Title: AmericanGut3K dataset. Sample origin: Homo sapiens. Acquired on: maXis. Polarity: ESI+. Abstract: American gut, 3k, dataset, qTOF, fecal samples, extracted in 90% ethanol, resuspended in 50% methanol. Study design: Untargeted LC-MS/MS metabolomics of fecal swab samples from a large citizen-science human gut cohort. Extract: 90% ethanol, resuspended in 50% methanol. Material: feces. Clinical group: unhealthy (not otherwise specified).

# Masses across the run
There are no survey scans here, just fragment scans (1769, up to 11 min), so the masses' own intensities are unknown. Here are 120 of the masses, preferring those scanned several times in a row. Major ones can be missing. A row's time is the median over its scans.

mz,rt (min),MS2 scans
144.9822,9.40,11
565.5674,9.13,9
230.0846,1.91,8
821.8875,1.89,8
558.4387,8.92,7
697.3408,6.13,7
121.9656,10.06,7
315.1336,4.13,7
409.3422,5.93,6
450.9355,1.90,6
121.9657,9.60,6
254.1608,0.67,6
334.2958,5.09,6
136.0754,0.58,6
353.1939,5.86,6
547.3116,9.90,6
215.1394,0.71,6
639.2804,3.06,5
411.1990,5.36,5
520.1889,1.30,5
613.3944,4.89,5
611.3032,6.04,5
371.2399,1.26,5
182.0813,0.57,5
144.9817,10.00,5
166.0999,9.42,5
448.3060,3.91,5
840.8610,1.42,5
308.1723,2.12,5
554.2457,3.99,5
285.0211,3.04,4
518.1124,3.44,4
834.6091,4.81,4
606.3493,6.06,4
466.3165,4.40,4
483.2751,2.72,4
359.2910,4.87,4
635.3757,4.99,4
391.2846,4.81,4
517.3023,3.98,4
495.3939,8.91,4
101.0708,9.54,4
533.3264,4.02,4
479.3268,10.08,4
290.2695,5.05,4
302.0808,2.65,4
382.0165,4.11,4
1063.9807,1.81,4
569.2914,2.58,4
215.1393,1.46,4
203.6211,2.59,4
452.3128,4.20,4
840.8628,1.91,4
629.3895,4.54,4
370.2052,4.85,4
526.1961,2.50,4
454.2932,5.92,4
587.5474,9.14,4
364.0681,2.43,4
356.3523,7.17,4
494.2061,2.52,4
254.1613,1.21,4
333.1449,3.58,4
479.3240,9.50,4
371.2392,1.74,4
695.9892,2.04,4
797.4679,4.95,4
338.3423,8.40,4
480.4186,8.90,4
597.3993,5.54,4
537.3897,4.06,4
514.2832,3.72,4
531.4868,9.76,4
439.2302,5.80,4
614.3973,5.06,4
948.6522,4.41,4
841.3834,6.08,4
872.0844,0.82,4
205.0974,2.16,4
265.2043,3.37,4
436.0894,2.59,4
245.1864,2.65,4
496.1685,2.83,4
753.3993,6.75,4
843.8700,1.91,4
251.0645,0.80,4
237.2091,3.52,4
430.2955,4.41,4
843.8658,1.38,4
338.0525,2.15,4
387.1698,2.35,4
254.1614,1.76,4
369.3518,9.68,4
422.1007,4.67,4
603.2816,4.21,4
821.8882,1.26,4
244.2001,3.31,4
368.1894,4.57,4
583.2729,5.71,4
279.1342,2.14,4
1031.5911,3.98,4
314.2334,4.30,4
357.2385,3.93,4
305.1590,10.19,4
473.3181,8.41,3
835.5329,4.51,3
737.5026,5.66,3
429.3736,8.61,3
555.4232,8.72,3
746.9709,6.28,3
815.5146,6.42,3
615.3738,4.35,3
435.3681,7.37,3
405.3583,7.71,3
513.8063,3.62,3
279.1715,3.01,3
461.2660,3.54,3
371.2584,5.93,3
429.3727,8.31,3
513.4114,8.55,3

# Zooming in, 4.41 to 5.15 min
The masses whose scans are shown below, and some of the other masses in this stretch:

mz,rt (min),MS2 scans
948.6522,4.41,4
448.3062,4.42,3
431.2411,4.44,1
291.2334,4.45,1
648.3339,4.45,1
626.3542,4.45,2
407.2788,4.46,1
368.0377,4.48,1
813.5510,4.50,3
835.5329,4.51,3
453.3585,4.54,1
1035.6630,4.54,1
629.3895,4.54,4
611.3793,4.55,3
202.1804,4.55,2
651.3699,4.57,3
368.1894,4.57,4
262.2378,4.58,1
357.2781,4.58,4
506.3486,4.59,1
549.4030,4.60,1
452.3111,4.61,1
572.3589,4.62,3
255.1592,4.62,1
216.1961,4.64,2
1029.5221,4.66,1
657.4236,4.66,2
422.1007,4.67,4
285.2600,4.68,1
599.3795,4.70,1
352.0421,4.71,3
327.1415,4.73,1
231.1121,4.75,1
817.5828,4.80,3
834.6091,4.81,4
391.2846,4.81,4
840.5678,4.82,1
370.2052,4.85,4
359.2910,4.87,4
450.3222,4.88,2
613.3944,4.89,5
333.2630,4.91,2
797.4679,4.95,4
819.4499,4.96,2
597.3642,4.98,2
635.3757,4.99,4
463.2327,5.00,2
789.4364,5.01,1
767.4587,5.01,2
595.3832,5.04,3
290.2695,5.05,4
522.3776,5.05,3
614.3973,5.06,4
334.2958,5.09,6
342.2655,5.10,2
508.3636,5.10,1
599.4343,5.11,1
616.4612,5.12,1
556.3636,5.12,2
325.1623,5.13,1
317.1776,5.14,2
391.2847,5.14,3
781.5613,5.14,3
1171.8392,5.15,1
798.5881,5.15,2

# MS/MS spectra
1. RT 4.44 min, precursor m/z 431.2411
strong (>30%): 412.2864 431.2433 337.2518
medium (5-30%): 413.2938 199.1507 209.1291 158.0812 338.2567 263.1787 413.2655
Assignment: Low-mass fragments fit 158.0812 C7H12NO3+. Formula: undetermined. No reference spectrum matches.

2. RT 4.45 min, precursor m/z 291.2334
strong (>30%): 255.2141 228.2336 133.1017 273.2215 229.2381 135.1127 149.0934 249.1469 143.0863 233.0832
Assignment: Low-mass fragments fit 133.1017 C10H13+. Formula: undetermined. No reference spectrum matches.

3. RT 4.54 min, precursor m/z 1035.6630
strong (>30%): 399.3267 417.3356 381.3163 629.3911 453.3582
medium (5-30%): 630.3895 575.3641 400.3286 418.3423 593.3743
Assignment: Ion formula probably C56H92N4NaO12+. This ion alone may not settle the call.
Peak assignments: m/z 381.3163 C27H41O+ | m/z 399.3267 C27H43O2+ | m/z 417.3356 C27H45O3+ | m/z 418.3423 C25H44N3O2+

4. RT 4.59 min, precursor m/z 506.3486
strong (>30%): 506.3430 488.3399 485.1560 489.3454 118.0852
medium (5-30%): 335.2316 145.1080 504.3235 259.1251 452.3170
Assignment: Mass differences fit 3 H2O to 452.3170. Low-mass fragments fit 145.1080 C5H13N4O+. Formula: undetermined. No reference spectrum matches.

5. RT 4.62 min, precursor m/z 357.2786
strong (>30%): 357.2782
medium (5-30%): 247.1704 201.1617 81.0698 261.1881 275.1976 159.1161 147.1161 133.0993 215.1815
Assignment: Composition C24H37O2+; not identified further.

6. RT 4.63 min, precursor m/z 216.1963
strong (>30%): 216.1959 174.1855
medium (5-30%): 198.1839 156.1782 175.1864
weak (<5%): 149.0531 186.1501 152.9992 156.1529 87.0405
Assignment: C12H26NO2+; most likely C12H25NO2 as [M+H]+. No structure assigned. A better scan would help confirm this.
Peak assignments: m/z 174.1855 C10H24NO+ loss of C2H2O | m/z 216.1959 precursor
Chance of each structure for C12H25NO2 [M+H]+: CC(=O)NCCCCCCCCCCO (in silico): 0.13 | CCCCCCCCN(CCO)C(C)=O (in silico): 0.04 | other: 0.83

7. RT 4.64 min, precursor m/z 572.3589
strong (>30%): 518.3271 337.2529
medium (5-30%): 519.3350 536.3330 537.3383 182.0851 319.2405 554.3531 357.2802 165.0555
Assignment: [M+H]+ of C33H49NO7; a weak lead is Tyr-CA, CC(CCC(=O)NC(Cc1ccc(O)cc1)C(=O)O)C1CCC2C3C(O)CC4CC(O)CCC4(C)C3CC(O)C12C or something close to it.

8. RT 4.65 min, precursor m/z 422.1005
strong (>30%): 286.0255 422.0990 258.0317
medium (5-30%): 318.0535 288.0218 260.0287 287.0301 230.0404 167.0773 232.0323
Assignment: Likely O-Des[2-aminoethyl]-O-carboxymethyl dehydroamlodipine, CCOC(=O)c1c(COCC(=O)O)nc(C)c(C(=O)OC)c1-c1ccccc1Cl (C20H20ClNO7, [M+H]+). Class: Benzene and substituted derivatives.
Peak assignments: m/z 258.0317 C14H9ClNO2+ loss of C6H12O5 | m/z 286.0255 C15H9ClNO3+ loss of C5H12O4 | m/z 318.0535 C16H13ClNO4+ loss of C4H8O3 | m/z 422.0990 precursor
Chance of each structure for C20H20ClNO7 [M+H]+: O-Des[2-aminoethyl]-O-carboxymethyl dehydroamlodipine, CCOC(=O)c1c(COCC(=O)O)nc(C)c(C(=O)OC)c1-c1ccccc1Cl: 0.85 | other: 0.15

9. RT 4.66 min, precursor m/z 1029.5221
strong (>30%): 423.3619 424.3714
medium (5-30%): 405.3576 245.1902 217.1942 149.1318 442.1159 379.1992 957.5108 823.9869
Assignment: Low-mass fragments fit 149.1318 C11H17+. Formula: undetermined. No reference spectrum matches.

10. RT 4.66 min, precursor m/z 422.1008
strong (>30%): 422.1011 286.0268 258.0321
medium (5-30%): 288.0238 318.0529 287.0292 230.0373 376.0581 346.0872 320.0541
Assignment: Likely O-Des[2-aminoethyl]-O-carboxymethyl dehydroamlodipine, CCOC(=O)c1c(COCC(=O)O)nc(C)c(C(=O)OC)c1-c1ccccc1Cl (C20H20ClNO7, [M+H]+). Class: Benzene and substituted derivatives.
Peak assignments: m/z 230.0373 C13H9ClNO+ loss of C7H12O6 | m/z 258.0321 C14H9ClNO2+ loss of C6H12O5 | m/z 286.0268 C15H9ClNO3+ loss of C5H12O4 | m/z 318.0529 C16H13ClNO4+ loss of C4H8O3 | m/z 320.0541 C12H15ClNO7+ loss of C8H6 | m/z 376.0581 C18H15ClNO6+ loss of C2H6O | m/z 422.1011 precursor
Chance of each structure for C20H20ClNO7 [M+H]+: O-Des[2-aminoethyl]-O-carboxymethyl dehydroamlodipine, CCOC(=O)c1c(COCC(=O)O)nc(C)c(C(=O)OC)c1-c1ccccc1Cl: 0.86 | other: 0.14

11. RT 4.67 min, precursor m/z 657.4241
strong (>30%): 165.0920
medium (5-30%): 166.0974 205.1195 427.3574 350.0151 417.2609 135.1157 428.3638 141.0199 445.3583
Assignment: Formula: undetermined. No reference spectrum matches.

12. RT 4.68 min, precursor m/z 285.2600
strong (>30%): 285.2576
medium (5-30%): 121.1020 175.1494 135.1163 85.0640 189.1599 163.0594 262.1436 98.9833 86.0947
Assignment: Formula: undetermined. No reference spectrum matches.

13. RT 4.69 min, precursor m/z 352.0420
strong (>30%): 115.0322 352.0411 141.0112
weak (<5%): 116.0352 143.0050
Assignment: Putatively Meloxicam (C14H13N3O4S2, [M+H]+): Cc1cnc(NC(=O)C2=C(O)c3ccccc3S(=O)(=O)N2C)s1 The isomer Cc1cnc(NC(=O)C2C(=O)c3ccccc3S(=O)(=O)N2C)s1 fits about as well.
Peak assignments: m/z 115.0322 C4H7N2S+ | m/z 141.0112 C5H5N2OS+ | m/z 352.0411 precursor

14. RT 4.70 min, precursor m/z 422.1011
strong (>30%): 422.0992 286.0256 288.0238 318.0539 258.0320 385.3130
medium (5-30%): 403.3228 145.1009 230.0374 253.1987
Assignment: Likely O-Des[2-aminoethyl]-O-carboxymethyl dehydroamlodipine, CCOC(=O)c1c(COCC(=O)O)nc(C)c(C(=O)OC)c1-c1ccccc1Cl (C20H20ClNO7, [M+H]+).

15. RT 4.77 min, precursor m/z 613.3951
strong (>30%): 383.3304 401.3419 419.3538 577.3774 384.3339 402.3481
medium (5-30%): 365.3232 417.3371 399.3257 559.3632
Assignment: C33H57O10+; most likely C33H56O10 as [M+H]+. No structure assigned. Class: Steroids and steroid derivatives.
Peak assignments: m/z 383.3304 C27H43O+ | m/z 399.3257 C27H43O2+ | m/z 401.3419 C27H45O2+ | m/z 417.3371 C27H45O3+ loss of C6H12O7 | m/z 559.3632 C33H51O7+ loss of 3 H2O

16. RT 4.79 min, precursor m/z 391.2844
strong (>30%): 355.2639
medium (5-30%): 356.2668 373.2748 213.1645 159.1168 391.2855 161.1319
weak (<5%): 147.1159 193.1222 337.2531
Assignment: [M+H-H2O]+ of cholic acid (C24H40O5); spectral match. CC(CCC(=O)O)C1CCC2C3C(O)CC4CC(O)CCC4(C)C3CC(O)C12C Alternative with the same formula: CC(CCC(=O)O)C1CCC2(O)C3C(O)CC4CC(O)CCC4(C)C3CCC12C.
Peak assignments: m/z 147.1159 C11H15+ | m/z 159.1168 C12H15+ | m/z 161.1319 C12H17+ | m/z 193.1222 C12H17O2+ loss of C12H22O2 | m/z 213.1645 C16H21+ loss of C8H18O4 | m/z 337.2531 C24H33O+ loss of 3 H2O | m/z 355.2639 C24H35O2+ loss of 2 H2O | m/z 373.2748 C24H37O3+ loss of H2O | m/z 391.2855 precursor

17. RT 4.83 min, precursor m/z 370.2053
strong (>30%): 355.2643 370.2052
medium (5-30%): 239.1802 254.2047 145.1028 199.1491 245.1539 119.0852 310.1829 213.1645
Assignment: Composition C19H32NO4S+; not identified further. A better scan would help confirm this. Some main peaks are unassigned, so the spectrum may be mixed.

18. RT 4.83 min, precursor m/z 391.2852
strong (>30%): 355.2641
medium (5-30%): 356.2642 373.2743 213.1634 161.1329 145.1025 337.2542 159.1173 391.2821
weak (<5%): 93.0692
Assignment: Likely cholic acid, CC(CCC(=O)O)C1CCC2C3C(O)CC4CC(O)CCC4(C)C3CC(O)C12C or a close isomer (C24H40O5, [M+H-H2O]+). Class: Steroids and steroid derivatives.
Peak assignments: m/z 93.0692 C7H9+ | m/z 159.1173 C12H15+ | m/z 161.1329 C12H17+ | m/z 213.1634 C16H21+ loss of C8H18O4 | m/z 355.2641 C24H35O2+ loss of 2 H2O | m/z 373.2743 C24H37O3+ loss of H2O | m/z 391.2821 precursor
Chance of each structure: cholic acid, CC(CCC(=O)O)C1CCC2C3C(O)CC4CC(O)CCC4(C)C3CC(O)C12C as [M+H-H2O]+: 0.35 | CC(CCC(=O)O)C1CCC2C3CCC4CC(O)CCC4(C)C34OC4CC12C as [M+H]+: 0.04 | 3beta-Hydroxy-11-oxo-5beta-cholan-24-oic Acid, CC(CCC(=O)O)C1CCC2C3CCC4CC(O)CCC4(C)C3C(=O)CC12C as [M+H]+: 0.04 | CC(CCC(=O)O)C1CCC2C3C(O)CC4CC(O)CCC4(C)C3C(O)CC12C as [M+H-H2O]+: 0.04 | 3alpha,12alpha,15alpha-Trihydroxy-5beta-cholan-24-oic Acid, CC(CCC(=O)O)C1CC(O)C2C3CCC4CC(O)CCC4(C)C3CC(O)C12C as [M+H-H2O]+: 0.04 | other: 0.49

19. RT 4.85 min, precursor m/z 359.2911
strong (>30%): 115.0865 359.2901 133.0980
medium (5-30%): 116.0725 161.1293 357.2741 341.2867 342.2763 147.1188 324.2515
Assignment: C19H39N2O4+; most likely C19H38N2O4 as [M+H]+. No structure assigned.
Peak assignments: m/z 115.0865 C5H11N2O+ | m/z 133.0980 C5H13N2O2+ | m/z 161.1293 C7H17N2O2+ loss of C12H22O2 | m/z 359.2901 precursor
Chance of each structure for C19H38N2O4 [M+H]+: CCCCCCCCCCC(O)CC(=O)NC(CCCCN)C(=O)O (in silico): 0.05 | CCCCCCCCCCCC(O)CC(=O)NCCCC(N)C(=O)O (in silico): 0.04 | CCCCCCCCCCCC(O)CC(=O)NC(CO)CCC(N)=O: 0.04 | other: 0.87

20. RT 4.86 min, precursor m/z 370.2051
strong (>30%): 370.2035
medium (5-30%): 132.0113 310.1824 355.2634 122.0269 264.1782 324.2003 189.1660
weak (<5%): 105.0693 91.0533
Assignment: Ion formula probably C19H32NO4S+.
Peak assignments: m/z 91.0533 C7H7+ | m/z 105.0693 C8H9+ | m/z 122.0269 C3H8NO2S+ | m/z 132.0113 C4H6NO2S+ | m/z 264.1782 C16H26NS+ loss of C3H6O4 | m/z 310.1824 C17H28NO2S+ loss of C2H4O2 | m/z 370.2035 precursor

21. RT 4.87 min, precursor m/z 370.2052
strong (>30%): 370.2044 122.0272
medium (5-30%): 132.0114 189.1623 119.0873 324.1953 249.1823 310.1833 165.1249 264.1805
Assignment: Ion formula probably C19H32NO4S+. A better scan would help confirm this.

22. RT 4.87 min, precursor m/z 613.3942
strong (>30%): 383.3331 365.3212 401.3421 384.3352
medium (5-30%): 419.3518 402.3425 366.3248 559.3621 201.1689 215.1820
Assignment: Composition C33H57O10+; not identified further. A better scan would help confirm this.

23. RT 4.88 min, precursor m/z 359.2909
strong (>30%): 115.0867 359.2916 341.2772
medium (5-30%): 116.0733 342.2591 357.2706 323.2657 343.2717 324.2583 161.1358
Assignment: C19H39N2O4+; most likely C19H38N2O4 as [M+H]+. No structure assigned.

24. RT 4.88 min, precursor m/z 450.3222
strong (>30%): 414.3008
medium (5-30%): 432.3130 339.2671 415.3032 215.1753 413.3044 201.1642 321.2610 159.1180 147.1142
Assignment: C26H44NO5+; most likely C26H43NO5 as [M+H]+. No structure assigned. Class: Steroids and steroid derivatives. A better scan would help confirm this.
Peak assignments: m/z 201.1642 C15H21+ | m/z 339.2671 C24H35O+ | m/z 414.3008 C26H40NO3+ loss of 2 H2O

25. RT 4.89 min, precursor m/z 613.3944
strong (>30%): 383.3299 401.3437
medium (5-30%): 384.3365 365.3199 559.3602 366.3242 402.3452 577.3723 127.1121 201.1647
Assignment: Composition C33H57O10+; not identified further. A better scan would help confirm this.

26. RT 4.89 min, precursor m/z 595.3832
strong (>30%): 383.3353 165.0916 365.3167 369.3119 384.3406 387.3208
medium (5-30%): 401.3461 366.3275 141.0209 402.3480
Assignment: Ion formula probably C33H55O9+. This ion alone may not settle the call.

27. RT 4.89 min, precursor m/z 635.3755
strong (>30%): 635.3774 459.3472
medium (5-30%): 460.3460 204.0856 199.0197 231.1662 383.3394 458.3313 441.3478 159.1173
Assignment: C33H56NaO10+; most likely C33H56O10 as [M+Na]+. No structure assigned. This ion alone may not settle the call.
Peak assignments: m/z 159.1173 C12H15+ | m/z 459.3472 C29H47O4+ loss of C4H9NaO6 | m/z 635.3774 precursor

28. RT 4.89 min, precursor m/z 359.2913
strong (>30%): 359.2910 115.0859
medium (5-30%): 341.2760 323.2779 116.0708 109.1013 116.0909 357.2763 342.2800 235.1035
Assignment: C19H39N2O4+; most likely C19H38N2O4 as [M+H]+. No structure assigned. A better scan would help confirm this.
Peak assignments: m/z 109.1013 C8H13+ | m/z 115.0859 C5H11N2O+ | m/z 116.0708 C5H10NO2+ | m/z 359.2910 precursor

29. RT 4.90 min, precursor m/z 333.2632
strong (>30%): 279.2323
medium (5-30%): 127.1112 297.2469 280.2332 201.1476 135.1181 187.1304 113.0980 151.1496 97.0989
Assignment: Composition C18H37O5+; not identified further. A better scan would help confirm this.
Peak assignments: m/z 127.1112 C8H15O+ | m/z 201.1476 C11H21O3+ loss of C7H16O2 | m/z 279.2323 C18H31O2+ loss of 3 H2O
Chance of each structure for C18H36O5 [M+H]+: Isophloionolic acid, O=C(O)CCCCCCCC(O)C(O)CCCCCCCCO: 0.11 | 9,10,13-trihydroxystearic acid, CCCCCC(O)CCC(O)C(O)CCCCCCCC(=O)O: 0.05 | 9,10,12-trihydroxyoctadecanoic acid, CCCCCCC(O)CC(O)C(O)CCCCCCCC(=O)O: 0.03 | other: 0.81

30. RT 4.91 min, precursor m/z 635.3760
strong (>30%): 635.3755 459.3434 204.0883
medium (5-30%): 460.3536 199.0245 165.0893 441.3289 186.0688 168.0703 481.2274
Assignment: Ion formula probably C33H56NaO10+. A better scan would help confirm this.
Peak assignments: m/z 165.0893 C8H14NaO2+ | m/z 199.0245 C8H7O6+ | m/z 459.3434 C27H48NaO4+ loss of C6H8O6 | m/z 635.3755 precursor

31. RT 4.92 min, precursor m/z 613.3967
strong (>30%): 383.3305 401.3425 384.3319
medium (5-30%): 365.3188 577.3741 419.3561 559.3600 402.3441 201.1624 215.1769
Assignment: Composition C33H57O10+; not identified further. Class: Steroids and steroid derivatives. A better scan would help confirm this.
Peak assignments: m/z 383.3305 C27H43O+ | m/z 401.3425 C27H45O2+ | m/z 577.3741 C33H53O8+ loss of 2 H2O

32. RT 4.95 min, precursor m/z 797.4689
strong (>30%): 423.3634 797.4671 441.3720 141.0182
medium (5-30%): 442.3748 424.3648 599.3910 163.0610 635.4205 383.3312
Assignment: [M+H]+ of C42H68O14; a weak lead is Soyasaponin III, CC1(C)CC(O)C2(C)CCC3(C)C(=CCC4C5(C)CCC(OC6OC(C(=O)O)C(O)C(O)C6OC6OC(CO)C(O)C(O)C6O)C(C)(CO)C5CCC43C)C2C1 or something close to it. Class: Prenol lipids.
Peak assignments: m/z 141.0182 C6H5O4+ | m/z 383.3312 C27H43O+ | m/z 423.3634 C30H47O+ | m/z 441.3720 C30H49O2+ | m/z 797.4671 precursor

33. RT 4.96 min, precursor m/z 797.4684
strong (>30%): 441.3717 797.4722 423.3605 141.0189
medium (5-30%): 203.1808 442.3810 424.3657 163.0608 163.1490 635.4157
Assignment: [M+H]+ of C42H68O14; a weak lead is Soyasaponin III, CC1(C)CC(O)C2(C)CCC3(C)C(=CCC4C5(C)CCC(OC6OC(C(=O)O)C(O)C(O)C6OC6OC(CO)C(O)C(O)C6O)C(C)(CO)C5CCC43C)C2C1 or something close to it. Class: Prenol lipids.
Peak assignments: m/z 141.0189 C6H5O4+ | m/z 163.0608 C6H11O5+ | m/z 163.1490 C12H19+ | m/z 423.3605 C30H47O+ | m/z 441.3717 C30H49O2+ | m/z 442.3810 C30H50O2+• | m/z 635.4157 C36H59O9+ loss of C6H10O5 | m/z 797.4722 precursor

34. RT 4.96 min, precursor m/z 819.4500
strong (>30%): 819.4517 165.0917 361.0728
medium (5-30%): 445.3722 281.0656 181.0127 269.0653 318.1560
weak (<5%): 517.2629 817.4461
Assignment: Elutes with scan 32, and together they fit one molecule, C42H68O14, as [M+H]+ there and [M+Na]+ here. The ion is then C42H68NaO14+.
Peak assignments: m/z 165.0917 C10H13O2+ | m/z 181.0127 C8H5O5+ | m/z 269.0653 C12H13O7+ | m/z 281.0656 C13H13O7+ | m/z 361.0728 C12H18NaO11+
Chance of each structure for C42H68O14 [M+Na]+: Soyasaponin III, CC1(C)CC(O)C2(C)CCC3(C)C(=CCC4C5(C)CCC(OC6OC(C(=O)O)C(O)C(O)C6OC6OC(CO)C(O)C(O)C6O)C(C)(CO)C5CCC43C)C2C1: 0.31 | CC1(C)CC2C3=CCC4C5(C)CCC(OC6OC(C(=O)O)C(O)C(O)C6OC6OC(CO)C(O)C(O)C6O)C(C)(CO)C5CCC4(C)C3(C)CCC2(C)CC1O: 0.03 | other: 0.66

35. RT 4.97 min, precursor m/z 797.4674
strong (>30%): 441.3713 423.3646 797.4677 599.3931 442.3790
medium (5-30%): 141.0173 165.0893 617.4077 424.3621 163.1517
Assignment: Composition C42H69O14+; not identified further. A better scan would help confirm this.

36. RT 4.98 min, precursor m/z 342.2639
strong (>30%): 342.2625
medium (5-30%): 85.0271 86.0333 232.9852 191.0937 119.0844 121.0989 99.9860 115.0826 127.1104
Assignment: Ion formula probably C19H36NO4+. A better scan would help confirm this.

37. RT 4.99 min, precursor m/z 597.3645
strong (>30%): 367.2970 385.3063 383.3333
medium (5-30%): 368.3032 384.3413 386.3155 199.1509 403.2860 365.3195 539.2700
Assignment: C33H49N4O6+; most likely C33H48N4O6 as [M+H]+. No structure assigned. A better scan would help confirm this.
Peak assignments: m/z 365.3195 C27H41+ | m/z 367.2970 C24H37N3+• | m/z 385.3063 C21H41N2O4+ | m/z 386.3155 C24H40N3O+ | m/z 403.2860 C26H35N4+ loss of C7H14O6
Chance of each structure for C33H48N4O6 [M+H]+: Stercobilinogen, CCC1C(=O)NC(Cc2[nH]c(Cc3[nH]c(CC4NC(=O)C(C)C4CC)c(C)c3CCC(=O)O)c(CCC(=O)O)c2C)C1C: 0.44 | other: 0.56

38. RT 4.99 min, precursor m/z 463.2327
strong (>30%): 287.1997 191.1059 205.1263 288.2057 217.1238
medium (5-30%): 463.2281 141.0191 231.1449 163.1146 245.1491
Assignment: Composition C25H35O8+; not identified further. A better scan would help confirm this.
Peak assignments: m/z 141.0191 C6H5O4+ | m/z 191.1059 C12H15O2+ | m/z 287.1997 C19H27O2+ loss of C6H8O6 | m/z 463.2281 precursor

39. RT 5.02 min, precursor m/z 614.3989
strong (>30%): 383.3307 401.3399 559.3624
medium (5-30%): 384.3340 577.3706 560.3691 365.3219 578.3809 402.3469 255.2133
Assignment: Ion formula probably C33H57O10+. What was isolated is the M+1 isotope of that ion.

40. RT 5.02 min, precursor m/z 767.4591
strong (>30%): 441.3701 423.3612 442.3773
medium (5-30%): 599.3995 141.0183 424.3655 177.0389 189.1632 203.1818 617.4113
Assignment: Composition C41H67O13+; not identified further. A better scan would help confirm this.

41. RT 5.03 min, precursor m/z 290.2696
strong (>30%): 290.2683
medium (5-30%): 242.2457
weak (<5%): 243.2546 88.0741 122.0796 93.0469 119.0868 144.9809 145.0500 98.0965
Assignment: Composition C16H36NO3+; not identified further. A better scan would help confirm this.

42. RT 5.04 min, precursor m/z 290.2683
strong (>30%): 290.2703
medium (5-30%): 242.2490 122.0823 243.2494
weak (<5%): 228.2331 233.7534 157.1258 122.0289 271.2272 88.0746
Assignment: Composition C16H36NO3+; not identified further. A better scan would help confirm this.

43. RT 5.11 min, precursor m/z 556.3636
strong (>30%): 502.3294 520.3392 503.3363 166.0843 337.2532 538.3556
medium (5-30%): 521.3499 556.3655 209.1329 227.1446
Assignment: [M+H]+ of C33H49NO6: Phe-CA, CC(CCC(=O)NC(Cc1ccccc1)C(=O)O)C1CCC2C3C(O)CC4CC(O)CCC4(C)C3CC(O)C12C, or an isomer much like it.
Peak assignments: m/z 209.1329 C16H17+ | m/z 337.2532 C24H33O+ | m/z 503.3363 C30H47O6+ loss of C3H3N | m/z 521.3499 C33H47NO4+• | m/z 556.3655 precursor
Chance of each structure for C33H49NO6 [M+H]+: Phe-CA, CC(CCC(=O)NC(Cc1ccccc1)C(=O)O)C1CCC2C3C(O)CC4CC(O)CCC4(C)C3CC(O)C12C: 0.43 | other: 0.57

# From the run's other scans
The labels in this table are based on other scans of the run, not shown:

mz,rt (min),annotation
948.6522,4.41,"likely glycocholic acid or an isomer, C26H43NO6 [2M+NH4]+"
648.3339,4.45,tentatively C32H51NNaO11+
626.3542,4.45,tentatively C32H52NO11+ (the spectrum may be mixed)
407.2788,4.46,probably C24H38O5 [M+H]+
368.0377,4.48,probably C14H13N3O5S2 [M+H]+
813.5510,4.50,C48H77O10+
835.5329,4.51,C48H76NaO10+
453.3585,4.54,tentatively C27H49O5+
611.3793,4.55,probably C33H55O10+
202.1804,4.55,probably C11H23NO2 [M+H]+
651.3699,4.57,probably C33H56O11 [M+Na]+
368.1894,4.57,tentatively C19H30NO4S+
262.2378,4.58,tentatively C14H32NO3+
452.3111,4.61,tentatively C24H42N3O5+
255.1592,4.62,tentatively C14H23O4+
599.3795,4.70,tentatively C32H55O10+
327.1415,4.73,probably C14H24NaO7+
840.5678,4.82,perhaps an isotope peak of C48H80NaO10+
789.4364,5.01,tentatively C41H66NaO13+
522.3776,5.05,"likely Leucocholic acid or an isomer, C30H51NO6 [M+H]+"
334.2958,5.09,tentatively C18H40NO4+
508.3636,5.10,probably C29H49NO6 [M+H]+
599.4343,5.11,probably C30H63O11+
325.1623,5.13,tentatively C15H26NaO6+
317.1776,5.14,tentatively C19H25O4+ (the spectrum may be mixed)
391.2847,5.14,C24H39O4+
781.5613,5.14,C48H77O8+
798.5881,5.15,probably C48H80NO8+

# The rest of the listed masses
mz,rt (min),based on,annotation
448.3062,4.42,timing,probably [M+H-H2O]+ of the molecule that gives 948.6522 (likely glycocholic acid or an isomer)
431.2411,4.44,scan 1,unlabelled
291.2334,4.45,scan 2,unlabelled
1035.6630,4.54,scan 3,tentatively C56H92N4NaO12+
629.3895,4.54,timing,probably [M+H]+ of the molecule that gives 651.3699 (C33H56O11)
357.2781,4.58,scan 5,probably C24H37O2+
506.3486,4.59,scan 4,unlabelled
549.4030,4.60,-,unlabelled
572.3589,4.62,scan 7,"tentatively Tyr-CA or an isomer, C33H49NO7 [M+H]+"
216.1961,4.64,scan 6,probably C12H25NO2 [M+H]+
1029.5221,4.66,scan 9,unlabelled
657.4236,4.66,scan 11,unlabelled
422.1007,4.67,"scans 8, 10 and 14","likely O-Des[2-aminoethyl]-O-carboxymethyl dehydroamlodipine, C20H20ClNO7 [M+H]+"
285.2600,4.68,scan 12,unlabelled
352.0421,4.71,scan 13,"putatively Meloxicam or an isomer, C14H13N3O4S2 [M+H]+"
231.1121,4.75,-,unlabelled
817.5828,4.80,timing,probably [2M+H]+ of the molecule that gives 391.2846 (putatively cholic acid or an isomer)
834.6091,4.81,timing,probably [2M+NH4]+ of the molecule that gives 391.2846 (putatively cholic acid or an isomer)
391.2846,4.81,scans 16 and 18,"putatively cholic acid or an isomer, C24H40O5 [M+H-H2O]+"
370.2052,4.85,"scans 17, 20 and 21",probably C19H32NO4S+ (the spectrum may be mixed)
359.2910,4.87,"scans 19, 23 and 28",probably C19H38N2O4 [M+H]+
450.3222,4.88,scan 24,probably C26H43NO5 [M+H]+
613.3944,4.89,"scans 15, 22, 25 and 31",probably C33H56O10 [M+H]+
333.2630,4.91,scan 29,probably C18H37O5+
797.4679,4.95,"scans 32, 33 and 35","tentatively Soyasaponin III or an isomer, C42H68O14 [M+H]+"
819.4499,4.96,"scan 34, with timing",probably [M+Na]+ of the molecule that gives 797.4679 (tentatively Soyasaponin III or an isomer)
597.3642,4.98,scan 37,probably C33H48N4O6 [M+H]+
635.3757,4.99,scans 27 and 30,probably C33H56O10 [M+Na]+
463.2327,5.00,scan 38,probably C25H35O8+
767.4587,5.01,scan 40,probably C41H67O13+
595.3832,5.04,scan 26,tentatively C33H55O9+
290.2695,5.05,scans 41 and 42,probably C16H36NO3+
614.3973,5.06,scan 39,perhaps an isotope peak of C33H57O10+
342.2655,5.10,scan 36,tentatively C19H36NO4+
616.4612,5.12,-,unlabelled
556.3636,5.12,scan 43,"Phe-CA or an isomer, C33H49NO6 [M+H]+"
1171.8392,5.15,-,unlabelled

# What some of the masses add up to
- At 4.41 min, 2 masses probably come from one molecule, likely glycocholic acid or an isomer (C26H43NO6): 948.6522 [2M+NH4]+ and 448.3062 [M+H-H2O]+.
- At 4.57 min, 2 masses probably come from one molecule, C33H56O11: 651.3699 [M+Na]+ and 629.3895 [M+H]+.
- At 4.81 min, 3 masses probably come from one molecule, putatively cholic acid or an isomer (C24H40O5): 391.2846 [M+H-H2O]+, 817.5828 [2M+H]+ and 834.6091 [2M+NH4]+.
- At 4.95 min, 2 masses probably come from one molecule, tentatively Soyasaponin III or an isomer (C42H68O14): 797.4679 [M+H]+ and 819.4499 [M+Na]+.